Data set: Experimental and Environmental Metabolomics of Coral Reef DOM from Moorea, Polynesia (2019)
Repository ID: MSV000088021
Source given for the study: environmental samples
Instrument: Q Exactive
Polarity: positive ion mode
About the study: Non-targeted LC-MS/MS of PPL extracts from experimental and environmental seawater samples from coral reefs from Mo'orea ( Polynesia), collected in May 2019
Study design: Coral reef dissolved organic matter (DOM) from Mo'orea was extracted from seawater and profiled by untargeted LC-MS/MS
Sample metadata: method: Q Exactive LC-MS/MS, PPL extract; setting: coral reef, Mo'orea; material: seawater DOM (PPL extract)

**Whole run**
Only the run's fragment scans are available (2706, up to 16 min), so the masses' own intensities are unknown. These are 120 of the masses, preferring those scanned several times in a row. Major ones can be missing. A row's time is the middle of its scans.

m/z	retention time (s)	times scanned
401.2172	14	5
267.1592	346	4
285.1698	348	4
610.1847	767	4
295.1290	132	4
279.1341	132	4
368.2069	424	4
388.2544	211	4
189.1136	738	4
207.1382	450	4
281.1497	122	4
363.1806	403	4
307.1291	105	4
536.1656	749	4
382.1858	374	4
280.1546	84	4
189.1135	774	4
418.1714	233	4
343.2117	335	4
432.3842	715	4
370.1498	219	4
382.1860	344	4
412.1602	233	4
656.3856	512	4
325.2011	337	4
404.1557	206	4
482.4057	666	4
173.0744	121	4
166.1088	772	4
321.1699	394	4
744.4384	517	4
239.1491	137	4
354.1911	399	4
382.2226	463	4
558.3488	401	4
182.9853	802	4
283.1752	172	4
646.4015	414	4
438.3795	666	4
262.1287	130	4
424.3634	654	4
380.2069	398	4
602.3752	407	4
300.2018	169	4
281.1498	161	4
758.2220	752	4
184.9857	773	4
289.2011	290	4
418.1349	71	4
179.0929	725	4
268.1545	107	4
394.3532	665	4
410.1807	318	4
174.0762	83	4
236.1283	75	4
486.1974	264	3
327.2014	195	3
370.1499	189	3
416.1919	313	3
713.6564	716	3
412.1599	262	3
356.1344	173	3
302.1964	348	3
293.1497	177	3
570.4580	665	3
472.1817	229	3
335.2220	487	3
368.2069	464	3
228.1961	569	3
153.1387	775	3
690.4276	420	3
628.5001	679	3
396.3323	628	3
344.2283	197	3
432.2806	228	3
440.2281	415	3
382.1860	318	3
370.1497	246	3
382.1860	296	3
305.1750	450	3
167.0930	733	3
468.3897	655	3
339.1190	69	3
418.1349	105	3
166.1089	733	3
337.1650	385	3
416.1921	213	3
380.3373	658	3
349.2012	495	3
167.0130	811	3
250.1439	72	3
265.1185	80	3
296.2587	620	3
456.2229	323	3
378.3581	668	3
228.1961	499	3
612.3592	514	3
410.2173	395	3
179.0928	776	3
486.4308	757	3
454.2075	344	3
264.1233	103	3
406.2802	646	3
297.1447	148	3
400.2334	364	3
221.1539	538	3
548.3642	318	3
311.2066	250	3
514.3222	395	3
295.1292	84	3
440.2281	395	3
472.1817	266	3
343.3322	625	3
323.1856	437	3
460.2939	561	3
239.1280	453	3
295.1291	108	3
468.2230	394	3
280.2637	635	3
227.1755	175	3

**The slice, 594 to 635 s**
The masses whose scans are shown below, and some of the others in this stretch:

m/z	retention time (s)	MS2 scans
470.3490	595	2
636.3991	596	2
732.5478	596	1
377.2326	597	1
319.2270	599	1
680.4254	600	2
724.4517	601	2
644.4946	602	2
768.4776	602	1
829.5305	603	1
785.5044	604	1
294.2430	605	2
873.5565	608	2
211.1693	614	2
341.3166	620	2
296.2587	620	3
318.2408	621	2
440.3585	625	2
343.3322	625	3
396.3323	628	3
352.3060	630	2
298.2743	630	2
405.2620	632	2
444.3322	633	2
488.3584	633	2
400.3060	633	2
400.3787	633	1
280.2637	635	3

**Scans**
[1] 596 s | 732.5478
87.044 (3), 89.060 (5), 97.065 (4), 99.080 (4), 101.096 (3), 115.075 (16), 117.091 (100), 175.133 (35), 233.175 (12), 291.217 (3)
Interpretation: [M+NH4]+ of C36H74O13; best candidate, uncertain: PPG (12), CC(O)COC(C)COC(C)COC(C)COC(C)COC(C)COC(C)COC(C)COC(C)COC(C)COC(C)COC(C)CO. Estimated probability 0.68. Class: Organooxygen compounds.
Peak formulas, by exact mass:
89.060 = C4H9O2+
99.080 = C6H11O+
115.075 = C6H11O2+
117.091 = C6H13O2+
175.133 = C9H19O3+
233.175 = C12H25O4+
Structure candidates for C36H74O13 [M+NH4]+, most likely first:
PPG (12), CC(O)COC(C)COC(C)COC(C)COC(C)COC(C)COC(C)COC(C)COC(C)COC(C)COC(C)COC(C)CO (0.68)
OCCCOCCCOCCCOCCCOCCCOCCCOCCCOCCCOCCCOCCCOCCCOCCCO (0.05)
something else (0.27)

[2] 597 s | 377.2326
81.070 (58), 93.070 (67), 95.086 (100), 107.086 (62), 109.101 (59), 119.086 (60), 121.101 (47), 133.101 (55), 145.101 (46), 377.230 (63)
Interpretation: Tentative composition C20H34NaO5+. Estimated probability 0.67.
Peak formulas, by exact mass:
81.070 = C6H9+
93.070 = C7H9+
95.086 = C7H11+
107.086 = C8H11+
109.101 = C8H13+
119.086 = C9H11+
121.101 = C9H13+
133.101 = C10H13+
145.101 = C11H13+
377.230 = C20H34NaO5+ precursor

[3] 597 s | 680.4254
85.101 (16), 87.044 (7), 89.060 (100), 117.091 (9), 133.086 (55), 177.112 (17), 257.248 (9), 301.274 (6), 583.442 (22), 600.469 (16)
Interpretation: [M+NH4]+ of C30H62O13S; a weak lead is CCCCCCCCCCCCOCCOCCOCCOCCOCCOCCOCCOCCOCCOS(=O)(=O)O or something close to it. Estimated probability 0.55.
Peak formulas, by exact mass:
85.101 = C6H13+
87.044 = C4H7O2+
89.060 = C4H9O2+
117.091 = C6H13O2+
133.086 = C6H13O3+
177.112 = C8H17O4+
257.248 = C16H33O2+
301.274 = C18H37O3+
583.442 = C30H63O10+ loss of H3NO3S

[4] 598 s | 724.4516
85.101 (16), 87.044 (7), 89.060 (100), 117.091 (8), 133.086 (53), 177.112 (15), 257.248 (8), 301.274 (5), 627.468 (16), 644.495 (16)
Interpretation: [M+NH4]+ of C32H66O14S; a weak lead is CCCCCCCCCCCCOCCOCCOCCOCCOCCOCCOCCOCCOCCOCCOS(=O)(=O)O or something close to it. Estimated probability 0.66.
Peak formulas, by exact mass:
85.101 = C6H13+
87.044 = C4H7O2+
89.060 = C4H9O2+
117.091 = C6H13O2+
133.086 = C6H13O3+
177.112 = C8H17O4+
257.248 = C16H33O2+
301.274 = C18H37O3+
627.468 = C32H67O11+ loss of H3NO3S

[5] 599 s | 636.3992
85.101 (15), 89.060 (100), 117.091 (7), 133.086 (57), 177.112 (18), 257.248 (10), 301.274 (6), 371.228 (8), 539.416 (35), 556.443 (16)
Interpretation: Likely CCCCCCCCCCCCOCCOCCOCCOCCOCCOCCOCCOCCOS(=O)(=O)O or a close isomer (C28H58O12S, [M+NH4]+). Estimated probability 0.72.
Peak formulas, by exact mass:
85.101 = C6H13+
89.060 = C4H9O2+
117.091 = C6H13O2+
133.086 = C6H13O3+
177.112 = C8H17O4+
257.248 = C16H33O2+
301.274 = C18H37O3+
371.228 = C16H35O9+
539.416 = C28H59O9+ loss of H3NO3S

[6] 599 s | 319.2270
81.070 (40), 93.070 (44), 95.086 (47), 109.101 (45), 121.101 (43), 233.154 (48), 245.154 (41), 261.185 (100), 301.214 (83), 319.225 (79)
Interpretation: By mass alone: 121.101 C9H13+, 109.101 C8H13+, 95.086 C7H11+, 93.070 C7H9+, 81.070 C6H9+.

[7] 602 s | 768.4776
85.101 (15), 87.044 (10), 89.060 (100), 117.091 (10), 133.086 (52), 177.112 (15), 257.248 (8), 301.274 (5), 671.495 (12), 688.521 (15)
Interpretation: Likely formula C34H70O15S ([M+NH4]+, ion C34H74NO15S+). Estimated probability 0.79.
Peak formulas, by exact mass:
85.101 = C6H13+
87.044 = C4H7O2+
89.060 = C4H9O2+
117.091 = C6H13O2+
133.086 = C6H13O3+
177.112 = C8H17O4+
257.248 = C16H33O2+
301.274 = C18H37O3+
671.495 = C34H71O12+ loss of H3NO3S
Structure candidates for C34H70O15S [M+NH4]+, most likely first:
CCCCCCCCCCCCOCCOCCOCCOCCOCCOCCOCCOCCOCCOCCOCCOS(=O)(=O)O (0.47)
something else (0.53)

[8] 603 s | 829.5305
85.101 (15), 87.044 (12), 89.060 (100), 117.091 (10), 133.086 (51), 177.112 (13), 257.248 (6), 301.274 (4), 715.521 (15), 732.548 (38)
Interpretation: By mass alone: 133.086 C6H13O3+, 117.091 C6H13O2+, 89.060 C4H9O2+, 87.044 C4H7O2+, 85.101 C6H13+. Possible markers: 133.086 (polyethylene glycol unit), 89.060 (polyethylene glycol unit).

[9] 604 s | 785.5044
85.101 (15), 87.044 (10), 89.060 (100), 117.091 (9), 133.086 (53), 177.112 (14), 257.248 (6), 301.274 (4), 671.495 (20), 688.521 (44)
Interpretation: Tentative composition C34H77N2O15S+. Another ion of the same compound would help confirm this. Estimated probability 0.75.
Peak formulas, by exact mass:
85.101 = C6H13+
87.044 = C4H7O2+
89.060 = C4H9O2+
117.091 = C6H13O2+
133.086 = C6H13O3+
177.112 = C8H17O4+
257.248 = C16H33O2+
301.274 = C18H37O3+

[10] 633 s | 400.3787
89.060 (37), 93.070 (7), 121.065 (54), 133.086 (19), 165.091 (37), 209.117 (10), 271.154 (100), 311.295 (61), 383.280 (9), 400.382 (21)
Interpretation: Tentative composition C24H50NO3+. Estimated probability 0.73.
Peak formulas, by exact mass:
93.070 = C7H9+
121.065 = C8H9O+
311.295 = C20H39O2+ loss of C4H11NO
400.382 = C24H50NO3+ precursor
Structure candidates for C24H50NO3 [M]+, most likely first:
2-hydroxyethyl-dimethyl-(2-octadecanoyloxyethyl)azanium, CCCCCCCCCCCCCCCCCC(=O)OCC[N+](C)(C)CCO (0.27)
something else (0.73)

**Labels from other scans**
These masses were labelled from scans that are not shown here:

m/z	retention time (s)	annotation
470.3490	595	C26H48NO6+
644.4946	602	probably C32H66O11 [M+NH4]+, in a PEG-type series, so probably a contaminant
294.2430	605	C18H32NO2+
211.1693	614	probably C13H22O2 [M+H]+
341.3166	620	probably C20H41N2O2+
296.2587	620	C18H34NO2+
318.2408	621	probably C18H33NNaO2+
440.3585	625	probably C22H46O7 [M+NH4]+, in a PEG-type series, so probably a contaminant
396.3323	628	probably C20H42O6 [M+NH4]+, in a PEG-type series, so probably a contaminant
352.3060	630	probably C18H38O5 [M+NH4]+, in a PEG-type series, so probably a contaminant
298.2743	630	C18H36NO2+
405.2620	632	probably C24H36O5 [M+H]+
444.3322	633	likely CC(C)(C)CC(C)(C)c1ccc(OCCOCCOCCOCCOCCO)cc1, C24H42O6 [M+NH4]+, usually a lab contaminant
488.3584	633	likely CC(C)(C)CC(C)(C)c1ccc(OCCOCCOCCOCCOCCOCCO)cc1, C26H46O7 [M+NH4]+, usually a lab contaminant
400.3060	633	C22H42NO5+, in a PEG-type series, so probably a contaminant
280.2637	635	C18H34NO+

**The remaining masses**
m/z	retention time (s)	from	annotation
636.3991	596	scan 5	likely CCCCCCCCCCCCOCCOCCOCCOCCOCCOCCOCCOCCOS(=O)(=O)O or an isomer, C28H58O12S [M+NH4]+, usually a lab contaminant
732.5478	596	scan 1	tentatively PPG (12), C36H74O13 [M+NH4]+, usually a lab contaminant
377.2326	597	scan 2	tentatively C20H34NaO5+
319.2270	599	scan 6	unassigned
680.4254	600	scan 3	tentatively CCCCCCCCCCCCOCCOCCOCCOCCOCCOCCOCCOCCOCCOS(=O)(=O)O or an isomer, C30H62O13S [M+NH4]+, usually a lab contaminant
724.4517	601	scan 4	tentatively CCCCCCCCCCCCOCCOCCOCCOCCOCCOCCOCCOCCOCCOCCOS(=O)(=O)O or an isomer, C32H66O14S [M+NH4]+, usually a lab contaminant
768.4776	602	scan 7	probably C34H70O15S [M+NH4]+, in a PEG-type series, so probably a contaminant
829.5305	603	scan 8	unassigned
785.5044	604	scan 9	tentatively C34H77N2O15S+
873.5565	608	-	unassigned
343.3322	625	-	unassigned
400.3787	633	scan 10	tentatively C24H50NO3+